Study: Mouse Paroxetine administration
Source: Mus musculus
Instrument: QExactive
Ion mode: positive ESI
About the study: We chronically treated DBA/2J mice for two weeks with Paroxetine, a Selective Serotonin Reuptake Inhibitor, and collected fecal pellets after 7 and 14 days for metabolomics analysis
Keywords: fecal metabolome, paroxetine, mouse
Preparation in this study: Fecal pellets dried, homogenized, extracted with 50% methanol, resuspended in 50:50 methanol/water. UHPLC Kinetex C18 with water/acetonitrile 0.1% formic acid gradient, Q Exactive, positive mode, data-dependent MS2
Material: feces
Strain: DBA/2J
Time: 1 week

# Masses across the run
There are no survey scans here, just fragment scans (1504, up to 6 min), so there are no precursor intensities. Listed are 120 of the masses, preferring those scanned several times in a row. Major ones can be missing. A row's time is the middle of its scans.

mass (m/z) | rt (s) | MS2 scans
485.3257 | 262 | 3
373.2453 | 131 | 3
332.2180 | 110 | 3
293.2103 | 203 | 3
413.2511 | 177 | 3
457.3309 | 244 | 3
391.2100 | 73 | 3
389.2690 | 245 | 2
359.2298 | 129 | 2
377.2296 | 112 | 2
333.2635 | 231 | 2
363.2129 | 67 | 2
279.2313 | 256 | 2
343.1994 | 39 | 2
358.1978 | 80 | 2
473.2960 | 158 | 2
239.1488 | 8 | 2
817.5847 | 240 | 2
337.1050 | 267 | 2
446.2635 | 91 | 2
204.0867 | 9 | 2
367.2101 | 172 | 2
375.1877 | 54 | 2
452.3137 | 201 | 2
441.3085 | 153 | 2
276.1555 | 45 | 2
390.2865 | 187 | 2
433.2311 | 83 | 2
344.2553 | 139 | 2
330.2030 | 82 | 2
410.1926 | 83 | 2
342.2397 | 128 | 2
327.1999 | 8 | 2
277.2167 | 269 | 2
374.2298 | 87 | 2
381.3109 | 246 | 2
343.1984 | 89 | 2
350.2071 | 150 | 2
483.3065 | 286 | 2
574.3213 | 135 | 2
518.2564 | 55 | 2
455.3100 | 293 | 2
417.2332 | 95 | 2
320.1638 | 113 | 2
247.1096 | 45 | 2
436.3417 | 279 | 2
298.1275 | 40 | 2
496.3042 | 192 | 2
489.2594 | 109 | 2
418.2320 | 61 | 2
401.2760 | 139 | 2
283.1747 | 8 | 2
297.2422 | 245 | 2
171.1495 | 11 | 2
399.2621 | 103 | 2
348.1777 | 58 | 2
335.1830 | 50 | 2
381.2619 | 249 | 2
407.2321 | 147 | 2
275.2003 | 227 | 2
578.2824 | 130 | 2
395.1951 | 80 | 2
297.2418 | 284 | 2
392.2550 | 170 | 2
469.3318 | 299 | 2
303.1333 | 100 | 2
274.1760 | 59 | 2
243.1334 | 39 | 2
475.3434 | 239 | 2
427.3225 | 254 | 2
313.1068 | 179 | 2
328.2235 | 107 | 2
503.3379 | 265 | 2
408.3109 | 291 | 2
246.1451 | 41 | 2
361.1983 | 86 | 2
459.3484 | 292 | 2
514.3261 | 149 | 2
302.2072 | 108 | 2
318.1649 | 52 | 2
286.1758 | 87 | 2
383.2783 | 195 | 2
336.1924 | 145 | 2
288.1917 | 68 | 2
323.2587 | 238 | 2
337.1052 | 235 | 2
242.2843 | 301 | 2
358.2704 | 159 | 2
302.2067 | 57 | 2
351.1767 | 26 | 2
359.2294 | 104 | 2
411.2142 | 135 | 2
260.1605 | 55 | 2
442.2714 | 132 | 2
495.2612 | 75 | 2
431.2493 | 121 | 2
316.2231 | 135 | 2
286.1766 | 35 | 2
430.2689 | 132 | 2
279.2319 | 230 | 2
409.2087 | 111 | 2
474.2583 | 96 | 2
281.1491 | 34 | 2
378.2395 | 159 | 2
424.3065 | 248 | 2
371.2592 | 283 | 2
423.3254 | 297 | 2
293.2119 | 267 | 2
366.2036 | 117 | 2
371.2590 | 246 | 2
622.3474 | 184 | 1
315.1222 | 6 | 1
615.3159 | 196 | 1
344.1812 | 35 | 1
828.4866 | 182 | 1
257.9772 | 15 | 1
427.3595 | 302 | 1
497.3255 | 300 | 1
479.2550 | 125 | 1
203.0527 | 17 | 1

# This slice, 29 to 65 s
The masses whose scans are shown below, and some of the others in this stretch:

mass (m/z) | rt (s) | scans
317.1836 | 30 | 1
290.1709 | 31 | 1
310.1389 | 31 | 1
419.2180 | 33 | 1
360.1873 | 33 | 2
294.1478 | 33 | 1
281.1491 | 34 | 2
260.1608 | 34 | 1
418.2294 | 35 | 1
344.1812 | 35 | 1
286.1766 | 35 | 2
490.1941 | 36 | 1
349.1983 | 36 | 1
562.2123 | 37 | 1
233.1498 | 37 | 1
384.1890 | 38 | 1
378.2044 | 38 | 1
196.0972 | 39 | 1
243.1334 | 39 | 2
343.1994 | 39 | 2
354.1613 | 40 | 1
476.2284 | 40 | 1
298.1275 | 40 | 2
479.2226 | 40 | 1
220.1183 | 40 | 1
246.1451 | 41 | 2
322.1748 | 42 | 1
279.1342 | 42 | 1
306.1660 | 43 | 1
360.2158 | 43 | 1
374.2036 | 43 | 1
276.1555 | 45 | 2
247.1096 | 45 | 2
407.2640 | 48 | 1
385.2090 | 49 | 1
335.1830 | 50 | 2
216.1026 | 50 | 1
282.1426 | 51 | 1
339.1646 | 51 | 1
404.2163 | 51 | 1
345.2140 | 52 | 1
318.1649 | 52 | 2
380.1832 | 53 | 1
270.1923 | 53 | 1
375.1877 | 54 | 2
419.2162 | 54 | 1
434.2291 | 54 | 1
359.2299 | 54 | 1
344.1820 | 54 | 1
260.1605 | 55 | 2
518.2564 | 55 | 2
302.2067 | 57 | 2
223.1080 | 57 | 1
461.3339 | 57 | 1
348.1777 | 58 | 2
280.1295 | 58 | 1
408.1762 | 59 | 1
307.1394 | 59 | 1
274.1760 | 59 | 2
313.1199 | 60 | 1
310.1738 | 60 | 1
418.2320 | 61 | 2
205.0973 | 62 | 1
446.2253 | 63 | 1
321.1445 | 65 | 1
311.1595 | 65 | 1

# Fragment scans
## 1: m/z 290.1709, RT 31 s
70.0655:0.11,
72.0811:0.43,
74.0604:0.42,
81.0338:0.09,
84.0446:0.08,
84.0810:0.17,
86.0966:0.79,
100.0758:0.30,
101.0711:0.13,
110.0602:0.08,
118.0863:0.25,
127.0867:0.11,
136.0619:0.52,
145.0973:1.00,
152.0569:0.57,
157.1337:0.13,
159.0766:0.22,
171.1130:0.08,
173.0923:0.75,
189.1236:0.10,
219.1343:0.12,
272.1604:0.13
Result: Likely formula C12H23N3O5 ([M+H]+, ion C12H24N3O5+). Confidence 0.99.
Annotated peaks:
70.0655 C4H8N+
72.0811 C4H10N+
74.0604 C3H8NO+
81.0338 C5H5O+
84.0446 C4H6NO+
84.0810 C5H10N+
86.0966 C5H12N+
100.0758 C5H10NO+
101.0711 C4H9N2O+
110.0602 C6H8NO+
118.0863 C5H12NO2+
127.0867 C6H11N2O+
145.0973 C6H13N2O2+
157.1337 C8H17N2O+
159.0766 C6H11N2O3+
171.1130 C8H15N2O2+
173.0923 C7H13N2O3+
189.1236 C8H17N2O3+
219.1343 C9H19N2O4+ (loss of C3H5NO)
272.1604 C12H22N3O4+ (loss of H2O)

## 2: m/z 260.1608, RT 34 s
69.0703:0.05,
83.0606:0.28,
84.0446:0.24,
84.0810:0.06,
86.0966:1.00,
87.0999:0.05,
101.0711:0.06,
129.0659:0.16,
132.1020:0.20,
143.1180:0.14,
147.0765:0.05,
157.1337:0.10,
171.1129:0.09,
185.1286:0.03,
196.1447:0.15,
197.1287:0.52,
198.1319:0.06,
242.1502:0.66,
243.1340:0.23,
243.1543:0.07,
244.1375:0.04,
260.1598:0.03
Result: Likely formula C11H21N3O4 ([M+H]+, ion C11H22N3O4+). Confidence 0.99. Likely class: Carboxylic acids and derivatives.
Structure candidates for C11H21N3O4 [M+H]+, most likely first:
Gln-Ile, CCC(C)C(NC(=O)C(N)CCC(N)=O)C(=O)O 10%
Gln-Leu, CC(C)CC(NC(=O)C(N)CCC(N)=O)C(=O)O 6%
other 84%
Annotated peaks:
69.0703 C5H9+
83.0606 C4H7N2+
84.0446 C4H6NO+
84.0810 C5H10N+
86.0966 C5H12N+
101.0711 C4H9N2O+
129.0659 C5H9N2O2+
132.1020 C6H14NO2+
143.1180 C7H15N2O+
147.0765 C5H11N2O3+
157.1337 C8H17N2O+
171.1129 C8H15N2O2+ (loss of C3H7NO2)
196.1447 C10H18N3O+ (loss of CH2O2 + H2O)
197.1287 C10H17N2O2+ (loss of CH5NO2)
242.1502 C11H20N3O3+ (loss of H2O)
243.1340 C11H19N2O4+ (loss of NH3)
260.1598 C11H22N3O4+ (precursor)

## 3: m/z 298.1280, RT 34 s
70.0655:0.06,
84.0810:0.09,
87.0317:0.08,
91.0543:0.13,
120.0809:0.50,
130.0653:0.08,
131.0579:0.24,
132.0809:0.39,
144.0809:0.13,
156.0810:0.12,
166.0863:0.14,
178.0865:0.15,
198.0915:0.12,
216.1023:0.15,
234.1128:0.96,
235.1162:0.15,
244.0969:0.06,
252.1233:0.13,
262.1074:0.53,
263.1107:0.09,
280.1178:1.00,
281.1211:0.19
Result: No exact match. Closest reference: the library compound, O=CC(NC(Cc1ccccc1)C(=O)O)C(O)C(O)C(O)CO ([M+H]+ 328.1391), shifted by -30.0106 (-CH2O). 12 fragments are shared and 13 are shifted. So [M+H]+ of C14H19NO6. Treat the relationship as a lead only.
Annotated peaks:
91.0543 C7H7+
130.0653 C9H8N+
132.0809 C9H10N+
144.0809 C10H10N+
156.0810 C11H10N+
166.0863 C9H12NO2+
178.0865 C10H12NO2+
198.0915 C13H12NO+
216.1023 C13H14NO2+
234.1128 C13H16NO3+ (loss of CH2O2 + H2O)
244.0969 C14H14NO3+ (loss of 3 H2O)
252.1233 C13H18NO4+ (loss of CH2O2)
262.1074 C14H16NO4+ (loss of 2 H2O)
280.1178 C14H18NO5+ (loss of H2O)

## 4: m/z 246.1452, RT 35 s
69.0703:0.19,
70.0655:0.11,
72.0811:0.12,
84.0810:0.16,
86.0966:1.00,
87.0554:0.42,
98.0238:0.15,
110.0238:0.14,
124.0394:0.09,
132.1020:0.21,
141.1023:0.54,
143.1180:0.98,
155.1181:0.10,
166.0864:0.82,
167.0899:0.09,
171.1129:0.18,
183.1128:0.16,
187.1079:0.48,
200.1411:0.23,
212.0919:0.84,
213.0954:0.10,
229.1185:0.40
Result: Likely formula C10H19N3O4 ([M+H]+, ion C10H20N3O4+). Confidence 0.97.
Annotated peaks:
69.0703 C5H9+
70.0655 C4H8N+
72.0811 C4H10N+
84.0810 C5H10N+
86.0966 C5H12N+
87.0554 C3H7N2O+
98.0238 C4H4NO2+
110.0238 C5H4NO2+
124.0394 C6H6NO2+
132.1020 C6H14NO2+
141.1023 C7H13N2O+
143.1180 C7H15N2O+
155.1181 C8H15N2O+ (loss of C2H5NO3)
166.0864 C9H12NO2+
171.1129 C8H15N2O2+ (loss of C2H5NO2)
183.1128 C9H15N2O2+ (loss of CH5NO2)
187.1079 C8H15N2O3+ (loss of C2H5NO)
229.1185 C10H17N2O4+ (loss of NH3)

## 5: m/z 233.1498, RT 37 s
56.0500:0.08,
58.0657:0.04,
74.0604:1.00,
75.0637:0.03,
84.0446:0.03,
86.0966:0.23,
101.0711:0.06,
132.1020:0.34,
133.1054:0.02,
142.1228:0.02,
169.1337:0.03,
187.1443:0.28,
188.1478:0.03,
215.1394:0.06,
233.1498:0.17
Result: Ion formula C10H21N2O4+; adduct and structure open. Confidence 1.00.
Annotated peaks:
56.0500 C3H6N+
74.0604 C3H8NO+
86.0966 C5H12N+
101.0711 C4H9N2O+
132.1020 C6H14NO2+
187.1443 C9H19N2O2+ (loss of CH2O2)
215.1394 C10H19N2O3+ (loss of H2O)
233.1498 C10H21N2O4+ (precursor)

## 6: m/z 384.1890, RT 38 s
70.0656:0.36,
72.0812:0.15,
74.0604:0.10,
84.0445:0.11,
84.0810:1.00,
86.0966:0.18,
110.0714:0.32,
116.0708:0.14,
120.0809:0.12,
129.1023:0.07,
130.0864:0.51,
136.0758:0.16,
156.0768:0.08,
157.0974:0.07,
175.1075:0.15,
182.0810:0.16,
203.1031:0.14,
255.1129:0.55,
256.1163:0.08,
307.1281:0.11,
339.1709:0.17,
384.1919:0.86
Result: Fragments with one fitting formula: 156.0768 C6H10N3O2+, 116.0708 C5H10NO2+, 86.0966 C5H12N+, 84.0810 C5H10N+, 84.0445 C4H6NO+, 74.0604 C3H8NO+, 72.0812 C4H10N+, 70.0656 C4H8N+. Often a marker: 86.0966 (leucine or isoleucine immonium), 84.0810 (lysine or pipecolate immonium), 70.0656 (proline immonium); isomers are possible. Formula: undetermined. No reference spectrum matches.

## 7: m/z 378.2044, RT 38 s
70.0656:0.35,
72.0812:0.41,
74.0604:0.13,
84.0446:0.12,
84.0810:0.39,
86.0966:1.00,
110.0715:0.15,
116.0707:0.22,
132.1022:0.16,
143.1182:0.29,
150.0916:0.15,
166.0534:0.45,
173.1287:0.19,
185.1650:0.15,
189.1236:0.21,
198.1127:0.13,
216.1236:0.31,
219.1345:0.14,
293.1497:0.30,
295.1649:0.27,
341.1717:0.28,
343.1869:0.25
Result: Fragments with one fitting formula: 116.0707 C5H10NO2+, 86.0966 C5H12N+, 84.0810 C5H10N+, 84.0446 C4H6NO+, 74.0604 C3H8NO+, 72.0812 C4H10N+, 70.0656 C4H8N+. Often a marker: 86.0966 (leucine or isoleucine immonium), 84.0810 (lysine or pipecolate immonium), 70.0656 (proline immonium); isomers are possible. Formula: undetermined. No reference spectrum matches.

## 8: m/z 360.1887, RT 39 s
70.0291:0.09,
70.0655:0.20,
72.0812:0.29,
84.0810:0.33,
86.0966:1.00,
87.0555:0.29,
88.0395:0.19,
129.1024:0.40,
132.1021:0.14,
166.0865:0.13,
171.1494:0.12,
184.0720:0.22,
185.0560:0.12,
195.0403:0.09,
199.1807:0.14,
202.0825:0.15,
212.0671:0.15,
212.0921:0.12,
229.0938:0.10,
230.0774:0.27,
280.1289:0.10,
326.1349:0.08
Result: Likely formula C14H25N5O6 ([M+H]+, ion C14H26N5O6+). Confidence 0.93.
Structure candidates for C14H25N5O6 [M+H]+, most likely first:
Asn-Asn-Ile, CCC(C)C(NC(=O)C(CC(N)=O)NC(=O)C(N)CC(N)=O)C(=O)O 20%
Asn-Asn-Leu, CC(C)CC(NC(=O)C(CC(N)=O)NC(=O)C(N)CC(N)=O)C(=O)O 6%
other 74%
Annotated peaks:
70.0291 C3H4NO+
70.0655 C4H8N+
72.0812 C4H10N+
84.0810 C5H10N+
86.0966 C5H12N+
87.0555 C3H7N2O+
88.0395 C3H6NO2+
129.1024 C6H13N2O+
132.1021 C6H14NO2+
166.0865 C9H12NO2+
171.1494 C9H19N2O+
184.0720 C7H10N3O3+
185.0560 C7H9N2O4+
195.0403 C8H7N2O4+
199.1807 C11H23N2O+
202.0825 C7H12N3O4+
212.0671 C8H10N3O4+
229.0938 C8H13N4O4+
230.0774 C8H12N3O5+
280.1289 C13H18N3O4+

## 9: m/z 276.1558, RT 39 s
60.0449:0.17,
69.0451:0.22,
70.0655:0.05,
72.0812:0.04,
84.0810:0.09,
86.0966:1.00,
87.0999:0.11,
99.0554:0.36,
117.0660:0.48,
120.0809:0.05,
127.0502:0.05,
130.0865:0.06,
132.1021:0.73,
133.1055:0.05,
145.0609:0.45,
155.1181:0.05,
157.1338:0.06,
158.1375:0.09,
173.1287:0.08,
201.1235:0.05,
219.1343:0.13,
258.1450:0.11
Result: Likely formula C11H21N3O5 ([M+H]+, ion C11H22N3O5+). Confidence 1.00. Likely class: Carboxylic acids and derivatives.
Structure candidates for C11H21N3O5 [M+H]+, most likely first:
Gly-Ser-Leu, CC(C)CC(NC(=O)C(CO)NC(=O)CN)C(=O)O 41%
Gly-Ser-Ile, CCC(C)C(NC(=O)C(CO)NC(=O)CN)C(=O)O 6%
other 53%
Annotated peaks:
60.0449 C2H6NO+
69.0451 C3H5N2+
70.0655 C4H8N+
72.0812 C4H10N+
84.0810 C5H10N+
86.0966 C5H12N+
99.0554 C4H7N2O+
117.0660 C4H9N2O2+
127.0502 C5H7N2O2+
130.0865 C6H12NO2+
132.1021 C6H14NO2+
145.0609 C5H9N2O3+
155.1181 C8H15N2O+
157.1338 C8H17N2O+
173.1287 C8H17N2O2+
201.1235 C9H17N2O3+ (loss of C2H5NO2)
219.1343 C9H19N2O4+ (loss of C2H3NO)
258.1450 C11H20N3O4+ (loss of H2O)

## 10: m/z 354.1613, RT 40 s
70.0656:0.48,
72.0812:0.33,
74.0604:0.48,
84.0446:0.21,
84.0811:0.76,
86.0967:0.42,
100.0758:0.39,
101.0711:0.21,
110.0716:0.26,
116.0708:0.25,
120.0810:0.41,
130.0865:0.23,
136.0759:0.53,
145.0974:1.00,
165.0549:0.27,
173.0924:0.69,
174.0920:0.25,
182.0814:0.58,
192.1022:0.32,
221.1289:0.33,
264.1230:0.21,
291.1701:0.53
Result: Fragments with one fitting formula: 145.0974 C6H13N2O2+, 116.0708 C5H10NO2+, 101.0711 C4H9N2O+, 86.0967 C5H12N+, 84.0811 C5H10N+, 84.0446 C4H6NO+, 74.0604 C3H8NO+, 72.0812 C4H10N+, 70.0656 C4H8N+. Often a marker: 86.0967 (leucine or isoleucine immonium), 84.0811 (lysine or pipecolate immonium), 84.0446 (glutamate or glutamine fragment); isomers are possible. Formula: undetermined. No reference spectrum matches.

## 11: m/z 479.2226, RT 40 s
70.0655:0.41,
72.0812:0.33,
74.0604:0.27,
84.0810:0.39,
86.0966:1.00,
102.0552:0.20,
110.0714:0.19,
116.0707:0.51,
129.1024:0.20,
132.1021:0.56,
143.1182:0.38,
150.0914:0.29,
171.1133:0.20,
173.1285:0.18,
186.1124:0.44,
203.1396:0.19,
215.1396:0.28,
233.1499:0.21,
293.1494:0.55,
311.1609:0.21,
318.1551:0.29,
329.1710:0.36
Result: Tentative formulas, best first: C20H35N2O11+, score 0.61. If right, neutral C20H34N2O11, [M+H]+. Assuming C20H35N2O11+: fragment formulas: 329.1710 C15H25N2O6+, 318.1551 C14H24NO7+, 311.1609 C15H23N2O5+, 233.1499 C10H21N2O4+, 215.1396 C10H19N2O3+, 203.1396 C9H19N2O3+, 186.1124 C9H16NO3+, 173.1285 C8H17N2O2+, 171.1133 C8H15N2O2+, 150.0914 C9H12NO+, 143.1182 C7H15N2O+, 132.1021 C6H14NO2+, 129.1024 C6H13N2O+, 116.0707 C5H10NO2+, 102.0552 C4H8NO2+, 86.0966 C5H12N+, 84.0810 C5H10N+, 74.0604 C3H8NO+, 72.0812 C4H10N+, 70.0655 C4H8N+. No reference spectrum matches.

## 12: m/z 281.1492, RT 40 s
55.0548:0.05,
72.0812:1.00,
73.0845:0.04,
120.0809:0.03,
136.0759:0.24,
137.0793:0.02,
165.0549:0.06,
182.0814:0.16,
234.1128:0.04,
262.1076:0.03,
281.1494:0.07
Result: Level 2: Val-Tyr | C14H20N2O4 | [M+H]+ | CC(C)C(N)C(=O)NC(Cc1ccc(O)cc1)C(=O)O.
Annotated peaks:
55.0548 C4H7+
72.0812 C4H10N+ valine immonium
136.0759 C8H10NO+ tyrosine immonium
165.0549 C9H9O3+ (piece *C(Cc1ccc(O)cc1)C(=O)O)
182.0814 C9H12NO3+ (piece *NC(Cc1ccc(O)cc1)C(=O)O)
281.1494 C14H21N2O4+ (precursor)

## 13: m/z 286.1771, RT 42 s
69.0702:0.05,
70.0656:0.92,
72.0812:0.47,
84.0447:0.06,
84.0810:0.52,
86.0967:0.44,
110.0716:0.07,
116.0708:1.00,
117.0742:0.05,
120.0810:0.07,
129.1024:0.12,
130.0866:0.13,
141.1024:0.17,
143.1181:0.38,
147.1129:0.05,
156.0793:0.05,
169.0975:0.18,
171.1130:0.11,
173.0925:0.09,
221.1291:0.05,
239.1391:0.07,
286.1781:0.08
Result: Likely formula C13H23N3O4 ([M+H]+, ion C13H24N3O4+). Confidence 0.97.
Annotated peaks:
69.0702 C5H9+
70.0656 C4H8N+
72.0812 C4H10N+
84.0447 C4H6NO+
84.0810 C5H10N+
86.0967 C5H12N+
110.0716 C5H8N3+
116.0708 C5H10NO2+
129.1024 C6H13N2O+
130.0866 C6H12NO2+
141.1024 C7H13N2O+
143.1181 C7H15N2O+
147.1129 C6H15N2O2+
169.0975 C8H13N2O2+
171.1130 C8H15N2O2+
173.0925 C7H13N2O3+
221.1291 C12H17N2O2+
239.1391 C12H19N2O3+ (loss of CH5NO)
286.1781 C13H24N3O4+ (precursor)

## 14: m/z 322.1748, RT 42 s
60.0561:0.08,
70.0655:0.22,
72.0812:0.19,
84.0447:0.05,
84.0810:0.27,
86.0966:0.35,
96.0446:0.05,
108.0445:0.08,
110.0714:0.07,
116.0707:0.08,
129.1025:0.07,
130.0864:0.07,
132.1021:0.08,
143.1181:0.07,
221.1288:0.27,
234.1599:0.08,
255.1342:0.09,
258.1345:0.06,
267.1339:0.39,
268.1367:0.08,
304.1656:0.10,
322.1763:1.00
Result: Likely formula C16H23N3O4 ([M+H]+, ion C16H24N3O4+). Confidence 0.73.
Annotated peaks:
70.0655 C4H8N+
72.0812 C4H10N+
84.0447 C4H6NO+
84.0810 C5H10N+
86.0966 C5H12N+
96.0446 C5H6NO+
108.0445 C6H6NO+
110.0714 C5H8N3+
116.0707 C5H10NO2+
129.1025 C6H13N2O+
130.0864 C6H12NO2+
132.1021 C6H14NO2+
143.1181 C7H15N2O+
221.1288 C12H17N2O2+
234.1599 C13H20N3O+ (loss of C3H4O3)
255.1342 C12H19N2O4+ (loss of C4H5N)
267.1339 C13H19N2O4+ (loss of C3H5N)
304.1656 C16H22N3O3+ (loss of H2O)
322.1763 C16H24N3O4+ (precursor)

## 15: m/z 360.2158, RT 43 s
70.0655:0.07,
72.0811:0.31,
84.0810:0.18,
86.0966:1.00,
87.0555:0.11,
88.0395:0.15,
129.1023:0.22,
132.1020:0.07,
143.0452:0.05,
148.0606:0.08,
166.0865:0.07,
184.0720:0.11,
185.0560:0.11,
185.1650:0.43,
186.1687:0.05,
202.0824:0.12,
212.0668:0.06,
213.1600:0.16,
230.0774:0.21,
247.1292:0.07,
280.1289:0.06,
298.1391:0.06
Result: Likely formula C16H29N3O6 ([M+H]+, ion C16H30N3O6+). Confidence 0.94.
Structure candidates for C16H29N3O6 [M+H]+, most likely first:
Val-Ile-Glu, CCC(C)C(NC(=O)C(N)C(C)C)C(=O)NC(CCC(=O)O)C(=O)O 6%
Leu-Val-Glu, CC(C)CC(N)C(=O)NC(C(=O)NC(CCC(=O)O)C(=O)O)C(C)C 4%
Ile-Val-Glu, CCC(C)C(N)C(=O)NC(C(=O)NC(CCC(=O)O)C(=O)O)C(C)C 4%
other 86%
Annotated peaks:
70.0655 C4H8N+
72.0811 C4H10N+
84.0810 C5H10N+
86.0966 C5H12N+
87.0555 C3H7N2O+
88.0395 C3H6NO2+
129.1023 C6H13N2O+
132.1020 C6H14NO2+
143.0452 C5H7N2O3+
148.0606 C5H10NO4+
166.0865 C9H12NO2+
184.0720 C7H10N3O3+
185.0560 C7H9N2O4+
185.1650 C10H21N2O+
202.0824 C7H12N3O4+
213.1600 C11H21N2O2+
230.0774 C8H12N3O5+
247.1292 C10H19N2O5+
280.1289 C13H18N3O4+
298.1391 C13H20N3O5+

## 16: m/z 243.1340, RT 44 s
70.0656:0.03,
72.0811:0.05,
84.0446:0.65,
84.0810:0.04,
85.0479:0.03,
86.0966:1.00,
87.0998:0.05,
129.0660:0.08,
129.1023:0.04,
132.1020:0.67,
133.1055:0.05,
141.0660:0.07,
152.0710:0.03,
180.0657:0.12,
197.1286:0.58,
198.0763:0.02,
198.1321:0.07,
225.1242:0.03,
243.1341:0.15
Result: Ion formula C11H19N2O4+; adduct and structure open. Confidence 1.00.
Annotated peaks:
72.0811 C4H10N+
84.0446 C4H6NO+
86.0966 C5H12N+
129.0660 C5H9N2O2+
132.1020 C6H14NO2+
141.0660 C6H9N2O2+
180.0657 C9H10NO3+
197.1286 C10H17N2O2+ (loss of CH2O2)
243.1341 C11H19N2O4+ (precursor)

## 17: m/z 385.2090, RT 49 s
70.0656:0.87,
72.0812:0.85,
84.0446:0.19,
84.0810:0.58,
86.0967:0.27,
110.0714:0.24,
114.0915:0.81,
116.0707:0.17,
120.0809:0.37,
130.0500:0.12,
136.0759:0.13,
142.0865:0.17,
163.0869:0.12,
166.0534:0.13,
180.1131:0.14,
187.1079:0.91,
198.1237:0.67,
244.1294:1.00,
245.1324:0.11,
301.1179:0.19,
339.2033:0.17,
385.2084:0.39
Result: Mass differences fit CH2O2 to 339.2033. Fragments with one fitting formula: 130.0500 C5H8NO3+, 116.0707 C5H10NO2+, 86.0967 C5H12N+, 84.0810 C5H10N+, 84.0446 C4H6NO+, 72.0812 C4H10N+, 70.0656 C4H8N+. Often a marker: 86.0967 (leucine or isoleucine immonium), 84.0810 (lysine or pipecolate immonium), 84.0446 (glutamate or glutamine fragment); isomers are possible. Tentative formulas, best first: C17H29N4O6+, score 0.44. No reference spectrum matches.

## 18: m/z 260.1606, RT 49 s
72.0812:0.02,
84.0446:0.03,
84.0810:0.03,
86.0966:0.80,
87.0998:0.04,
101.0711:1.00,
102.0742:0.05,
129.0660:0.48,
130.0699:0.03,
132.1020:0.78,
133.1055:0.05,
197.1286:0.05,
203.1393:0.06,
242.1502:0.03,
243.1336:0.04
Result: Likely formula C11H21N3O4 ([M+H]+, ion C11H22N3O4+). Confidence 1.00. Likely class: Carboxylic acids and derivatives.
Annotated peaks:
86.0966 C5H12N+
101.0711 C4H9N2O+
129.0660 C5H9N2O2+
132.1020 C6H14NO2+
197.1286 C10H17N2O2+ (loss of CH5NO2)
203.1393 C9H19N2O3+ (loss of C2H3NO)

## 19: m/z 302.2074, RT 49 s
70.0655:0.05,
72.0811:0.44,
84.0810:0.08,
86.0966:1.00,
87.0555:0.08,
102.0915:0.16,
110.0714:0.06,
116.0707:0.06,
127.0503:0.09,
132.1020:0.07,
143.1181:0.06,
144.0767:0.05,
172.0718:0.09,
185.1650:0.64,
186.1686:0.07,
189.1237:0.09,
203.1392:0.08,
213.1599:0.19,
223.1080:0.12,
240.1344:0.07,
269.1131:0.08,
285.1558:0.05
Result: Likely formula C14H27N3O4 ([M+H]+, ion C14H28N3O4+). Confidence 0.97. Likely class: Polypeptides.
Structure candidates for C14H27N3O4 [M+H]+, most likely first:
Ile-Val-Ala, CCC(C)C(N)C(=O)NC(C(=O)NC(C)C(=O)O)C(C)C 6%
Val-Ile-Ala, CCC(C)C(NC(=O)C(N)C(C)C)C(=O)NC(C)C(=O)O 4%
other 90%
Annotated peaks:
70.0655 C4H8N+
72.0811 C4H10N+
84.0810 C5H10N+
86.0966 C5H12N+
87.0555 C3H7N2O+
102.0915 C5H12NO+
110.0714 C5H8N3+
116.0707 C5H10NO2+
127.0503 C5H7N2O2+
132.1020 C6H14NO2+
143.1181 C7H15N2O+
144.0767 C5H10N3O2+
172.0718 C6H10N3O3+
185.1650 C10H21N2O+
189.1237 C8H17N2O3+
203.1392 C9H19N2O3+ (loss of C5H9NO)
213.1599 C11H21N2O2+ (loss of C3H7NO2)
240.1344 C11H18N3O3+

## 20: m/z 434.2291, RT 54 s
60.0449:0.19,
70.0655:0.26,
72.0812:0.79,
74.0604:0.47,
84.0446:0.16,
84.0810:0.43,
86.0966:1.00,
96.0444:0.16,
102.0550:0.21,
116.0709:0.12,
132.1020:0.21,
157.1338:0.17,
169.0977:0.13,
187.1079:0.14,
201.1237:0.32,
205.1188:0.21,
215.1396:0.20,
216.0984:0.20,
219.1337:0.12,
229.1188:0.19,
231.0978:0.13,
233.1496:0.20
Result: Fragments with one fitting formula: 116.0709 C5H10NO2+, 102.0550 C4H8NO2+, 86.0966 C5H12N+, 84.0810 C5H10N+, 84.0446 C4H6NO+, 74.0604 C3H8NO+, 72.0812 C4H10N+, 70.0655 C4H8N+, 60.0449 C2H6NO+. Often a marker: 86.0966 (leucine or isoleucine immonium), 84.0810 (lysine or pipecolate immonium), 84.0446 (glutamate or glutamine fragment); isomers are possible. Tentative formulas, best first: C22H32N3O6+, score 0.33. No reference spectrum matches.

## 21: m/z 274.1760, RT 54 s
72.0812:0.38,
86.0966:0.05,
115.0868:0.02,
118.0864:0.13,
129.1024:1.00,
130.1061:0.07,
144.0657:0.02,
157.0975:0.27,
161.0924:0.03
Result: Likely formula C12H23N3O4 ([M+H]+, ion C12H24N3O4+). Confidence 1.00.
Structure candidates for C12H23N3O4 [M+H]+, most likely first:
Gly-Val-Val, CC(C)C(NC(=O)C(NC(=O)CN)C(C)C)C(=O)O 45%
Val-Gly-Val, CC(C)C(N)C(=O)NCC(=O)NC(C(=O)O)C(C)C 5%
other 50%
Annotated peaks:
72.0812 C4H10N+
86.0966 C5H12N+
118.0864 C5H12NO2+
129.1024 C6H13N2O+
157.0975 C7H13N2O2+

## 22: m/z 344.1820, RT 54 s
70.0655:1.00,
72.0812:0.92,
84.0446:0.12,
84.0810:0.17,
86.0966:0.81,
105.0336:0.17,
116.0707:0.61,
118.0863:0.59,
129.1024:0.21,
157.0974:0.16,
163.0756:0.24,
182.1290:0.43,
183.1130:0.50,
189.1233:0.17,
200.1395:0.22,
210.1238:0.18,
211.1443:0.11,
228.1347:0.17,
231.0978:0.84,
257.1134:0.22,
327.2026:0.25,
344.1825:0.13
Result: Likely formula C15H25N3O6 ([M+H]+, ion C15H26N3O6+). Confidence 0.91. Likely class: Polypeptides.
Structure candidates for C15H25N3O6 [M+H]+, most likely first:
Ile-Asp-Pro, CCC(C)C(N)C(=O)NC(CC(=O)O)C(=O)N1CCCC1C(=O)O 49%
Leu-Asp-Pro, CC(C)CC(N)C(=O)NC(CC(=O)O)C(=O)N1CCCC1C(=O)O 11%
other 40%
Annotated peaks:
70.0655 C4H8N+
72.0812 C4H10N+
84.0446 C4H6NO+
84.0810 C5H10N+
86.0966 C5H12N+
105.0336 C7H5O+
116.0707 C5H10NO2+
118.0863 C5H12NO2+
129.1024 C6H13N2O+
157.0974 C7H13N2O2+
163.0756 C10H11O2+
182.1290 C9H16N3O+
183.1130 C9H15N2O2+
189.1233 C8H17N2O3+
200.1395 C9H18N3O2+
210.1238 C10H16N3O2+
211.1443 C11H19N2O2+
228.1347 C10H18N3O3+
231.0978 C9H15N2O5+
257.1134 C11H17N2O5+ (loss of C4H9NO)
344.1825 C15H26N3O6+ (precursor)

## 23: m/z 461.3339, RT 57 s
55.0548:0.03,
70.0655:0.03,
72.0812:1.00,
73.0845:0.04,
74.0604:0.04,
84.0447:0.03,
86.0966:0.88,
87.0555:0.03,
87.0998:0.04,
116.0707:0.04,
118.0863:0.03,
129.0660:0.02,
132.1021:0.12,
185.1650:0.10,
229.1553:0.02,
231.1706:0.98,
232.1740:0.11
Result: Ion formula C22H45N4O6+; adduct and structure open. Confidence 0.98.
Annotated peaks:
72.0812 C4H10N+
86.0966 C5H12N+
116.0707 C5H10NO2+
132.1021 C6H14NO2+
185.1650 C10H21N2O+
231.1706 C11H23N2O3+

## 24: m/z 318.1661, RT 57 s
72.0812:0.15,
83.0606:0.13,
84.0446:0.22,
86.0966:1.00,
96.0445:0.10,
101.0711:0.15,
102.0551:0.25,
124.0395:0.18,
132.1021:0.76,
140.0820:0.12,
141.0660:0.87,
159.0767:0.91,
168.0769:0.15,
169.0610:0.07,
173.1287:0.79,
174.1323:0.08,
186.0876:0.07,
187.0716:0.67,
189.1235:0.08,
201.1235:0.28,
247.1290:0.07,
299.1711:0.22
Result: Likely formula C13H23N3O6 ([M+H]+, ion C13H24N3O6+). Confidence 0.99.
Annotated peaks:
72.0812 C4H10N+
83.0606 C4H7N2+
84.0446 C4H6NO+
86.0966 C5H12N+
96.0445 C5H6NO+
101.0711 C4H9N2O+
102.0551 C4H8NO2+
124.0395 C6H6NO2+
132.1021 C6H14NO2+
140.0820 C6H10N3O+
141.0660 C6H9N2O2+
159.0767 C6H11N2O3+
168.0769 C7H10N3O2+
169.0610 C7H9N2O3+
173.1287 C8H17N2O2+
186.0876 C7H12N3O3+
187.0716 C7H11N2O4+
189.1235 C8H17N2O3+
201.1235 C9H17N2O3+
247.1290 C10H19N2O5+ (loss of C3H5NO)

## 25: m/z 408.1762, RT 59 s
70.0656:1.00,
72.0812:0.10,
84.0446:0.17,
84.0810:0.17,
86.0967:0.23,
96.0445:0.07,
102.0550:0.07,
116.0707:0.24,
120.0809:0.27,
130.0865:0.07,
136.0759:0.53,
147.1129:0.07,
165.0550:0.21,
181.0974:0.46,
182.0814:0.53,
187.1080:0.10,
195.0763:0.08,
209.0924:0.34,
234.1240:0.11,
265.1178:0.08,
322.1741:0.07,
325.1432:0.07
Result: [M+H]+ of C19H25N3O7; a weak lead is Glu-Pro-Tyr, NC(CCC(=O)O)C(=O)N1CCCC1C(=O)NC(Cc1ccc(O)cc1)C(=O)O or something close to it. Confidence 0.63.
Annotated peaks:
70.0656 C4H8N+
72.0812 C4H10N+
84.0446 C4H6NO+
84.0810 C5H10N+
86.0967 C5H12N+
96.0445 C5H6NO+
102.0550 C4H8NO2+
116.0707 C5H10NO2+
130.0865 C6H12NO2+
136.0759 C8H10NO+
147.1129 C6H15N2O2+
165.0550 C9H9O3+
181.0974 C9H13N2O2+
182.0814 C9H12NO3+
187.1080 C8H15N2O3+
195.0763 C9H11N2O3+
209.0924 C10H13N2O3+
234.1240 C12H16N3O2+
265.1178 C13H17N2O4+

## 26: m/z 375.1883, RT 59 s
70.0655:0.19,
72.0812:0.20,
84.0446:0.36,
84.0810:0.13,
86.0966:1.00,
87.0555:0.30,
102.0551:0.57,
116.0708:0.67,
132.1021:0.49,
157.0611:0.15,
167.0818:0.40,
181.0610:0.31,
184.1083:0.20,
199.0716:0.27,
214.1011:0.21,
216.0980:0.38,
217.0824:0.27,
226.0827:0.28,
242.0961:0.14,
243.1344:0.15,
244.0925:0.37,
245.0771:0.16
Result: Likely formula C15H26N4O7 ([M+H]+, ion C15H27N4O7+). Confidence 0.97.
Structure candidates for C15H26N4O7 [M+H]+, most likely first:
Asn-Glu-Ile, CCC(C)C(NC(=O)C(CCC(=O)O)NC(=O)C(N)CC(N)=O)C(=O)O 9%
Asn-Glu-Leu, CC(C)CC(NC(=O)C(CCC(=O)O)NC(=O)C(N)CC(N)=O)C(=O)O 6%
other 85%
Annotated peaks:
70.0655 C4H8N+
72.0812 C4H10N+
84.0446 C4H6NO+
84.0810 C5H10N+
86.0966 C5H12N+
87.0555 C3H7N2O+
102.0551 C4H8NO2+
116.0708 C5H10NO2+
132.1021 C6H14NO2+
157.0611 C6H9N2O3+
167.0818 C8H11N2O2+
181.0610 C8H9N2O3+
184.1083 C8H14N3O2+
199.0716 C8H11N2O4+
216.0980 C8H14N3O4+
217.0824 C8H13N2O5+
226.0827 C9H12N3O4+
243.1344 C11H19N2O4+
244.0925 C9H14N3O5+
245.0771 C9H13N2O6+

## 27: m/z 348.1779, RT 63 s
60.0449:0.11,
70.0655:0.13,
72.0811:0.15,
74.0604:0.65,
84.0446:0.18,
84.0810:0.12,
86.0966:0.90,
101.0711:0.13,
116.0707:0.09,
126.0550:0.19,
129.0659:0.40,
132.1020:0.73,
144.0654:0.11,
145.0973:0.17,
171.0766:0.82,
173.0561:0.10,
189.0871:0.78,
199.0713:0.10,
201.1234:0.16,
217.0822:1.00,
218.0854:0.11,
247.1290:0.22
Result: Likely formula C14H25N3O7 ([M+H]+, ion C14H26N3O7+). Confidence 0.97.
Annotated peaks:
60.0449 C2H6NO+
70.0655 C4H8N+
72.0811 C4H10N+
74.0604 C3H8NO+
84.0446 C4H6NO+
84.0810 C5H10N+
86.0966 C5H12N+
101.0711 C4H9N2O+
116.0707 C5H10NO2+
126.0550 C6H8NO2+
129.0659 C5H9N2O2+
132.1020 C6H14NO2+
144.0654 C6H10NO3+
145.0973 C6H13N2O2+
171.0766 C7H11N2O3+
173.0561 C6H9N2O4+
189.0871 C7H13N2O4+
199.0713 C8H11N2O4+
201.1234 C9H17N2O3+
217.0822 C8H13N2O5+
247.1290 C10H19N2O5+

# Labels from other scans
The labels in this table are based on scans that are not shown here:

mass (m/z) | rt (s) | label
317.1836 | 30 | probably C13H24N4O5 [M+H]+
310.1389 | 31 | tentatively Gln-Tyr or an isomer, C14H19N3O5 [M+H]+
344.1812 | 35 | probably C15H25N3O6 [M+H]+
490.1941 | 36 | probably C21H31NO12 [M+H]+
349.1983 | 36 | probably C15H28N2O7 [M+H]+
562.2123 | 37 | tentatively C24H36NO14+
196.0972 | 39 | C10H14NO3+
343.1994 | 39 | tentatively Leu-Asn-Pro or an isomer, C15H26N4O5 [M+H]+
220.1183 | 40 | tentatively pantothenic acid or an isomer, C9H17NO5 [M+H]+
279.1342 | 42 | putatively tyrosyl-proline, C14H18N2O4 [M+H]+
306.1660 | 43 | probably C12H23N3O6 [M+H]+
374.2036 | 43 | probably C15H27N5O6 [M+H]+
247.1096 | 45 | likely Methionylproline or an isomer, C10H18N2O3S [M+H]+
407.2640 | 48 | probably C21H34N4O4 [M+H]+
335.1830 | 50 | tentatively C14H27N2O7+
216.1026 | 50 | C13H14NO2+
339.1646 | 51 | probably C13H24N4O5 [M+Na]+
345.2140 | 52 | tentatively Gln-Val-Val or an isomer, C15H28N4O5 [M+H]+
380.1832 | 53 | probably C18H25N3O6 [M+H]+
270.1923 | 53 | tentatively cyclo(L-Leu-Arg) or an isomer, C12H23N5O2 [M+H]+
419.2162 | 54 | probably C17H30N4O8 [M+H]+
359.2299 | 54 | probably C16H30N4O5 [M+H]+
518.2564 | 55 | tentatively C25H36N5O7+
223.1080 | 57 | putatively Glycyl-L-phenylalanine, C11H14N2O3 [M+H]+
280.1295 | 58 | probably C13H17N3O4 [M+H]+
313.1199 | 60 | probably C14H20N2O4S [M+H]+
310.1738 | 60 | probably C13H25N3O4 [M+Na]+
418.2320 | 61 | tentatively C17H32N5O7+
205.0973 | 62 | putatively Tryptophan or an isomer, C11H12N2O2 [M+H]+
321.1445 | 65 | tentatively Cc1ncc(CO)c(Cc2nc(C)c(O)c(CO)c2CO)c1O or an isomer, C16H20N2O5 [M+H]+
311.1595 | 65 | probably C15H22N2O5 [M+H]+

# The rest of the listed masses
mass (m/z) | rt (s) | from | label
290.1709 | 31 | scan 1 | probably C12H23N3O5 [M+H]+
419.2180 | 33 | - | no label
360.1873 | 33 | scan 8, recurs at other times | probably C14H25N5O6 [M+H]+ (perhaps background, or a peak's tail)
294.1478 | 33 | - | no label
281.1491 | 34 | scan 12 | putatively Val-Tyr, C14H20N2O4 [M+H]+
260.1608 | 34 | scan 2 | probably C11H21N3O4 [M+H]+
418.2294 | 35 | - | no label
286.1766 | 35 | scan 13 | probably C13H23N3O4 [M+H]+
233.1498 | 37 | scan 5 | C10H21N2O4+
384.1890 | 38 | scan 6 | no label
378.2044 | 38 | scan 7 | no label
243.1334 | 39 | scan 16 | C11H19N2O4+
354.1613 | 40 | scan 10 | no label
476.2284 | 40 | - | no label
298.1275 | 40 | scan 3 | probably C14H19NO6 [M+H]+
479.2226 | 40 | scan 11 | no label
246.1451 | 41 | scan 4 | probably C10H19N3O4 [M+H]+
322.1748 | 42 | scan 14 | probably C16H23N3O4 [M+H]+
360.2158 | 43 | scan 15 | probably C16H29N3O6 [M+H]+
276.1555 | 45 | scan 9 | probably C11H21N3O5 [M+H]+
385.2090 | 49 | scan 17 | no label
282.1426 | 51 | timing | probably [M+Na]+ of the molecule that gives 260.1605 (C11H21N3O4)
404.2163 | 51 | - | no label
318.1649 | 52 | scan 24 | probably C13H23N3O6 [M+H]+
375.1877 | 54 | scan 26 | probably C15H26N4O7 [M+H]+
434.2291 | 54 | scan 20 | no label
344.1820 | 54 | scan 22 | probably C15H25N3O6 [M+H]+
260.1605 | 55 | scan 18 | probably C11H21N3O4 [M+H]+
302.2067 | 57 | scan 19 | probably C14H27N3O4 [M+H]+
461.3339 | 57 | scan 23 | C22H45N4O6+
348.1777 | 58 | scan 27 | probably C14H25N3O7 [M+H]+
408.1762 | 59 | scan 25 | tentatively Glu-Pro-Tyr or an isomer, C19H25N3O7 [M+H]+
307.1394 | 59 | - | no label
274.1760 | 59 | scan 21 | probably C12H23N3O4 [M+H]+
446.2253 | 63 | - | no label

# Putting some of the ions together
- At 55 s, 2 masses probably come from one molecule, C11H21N3O4: 260.1605 [M+H]+ and 282.1426 [M+Na]+.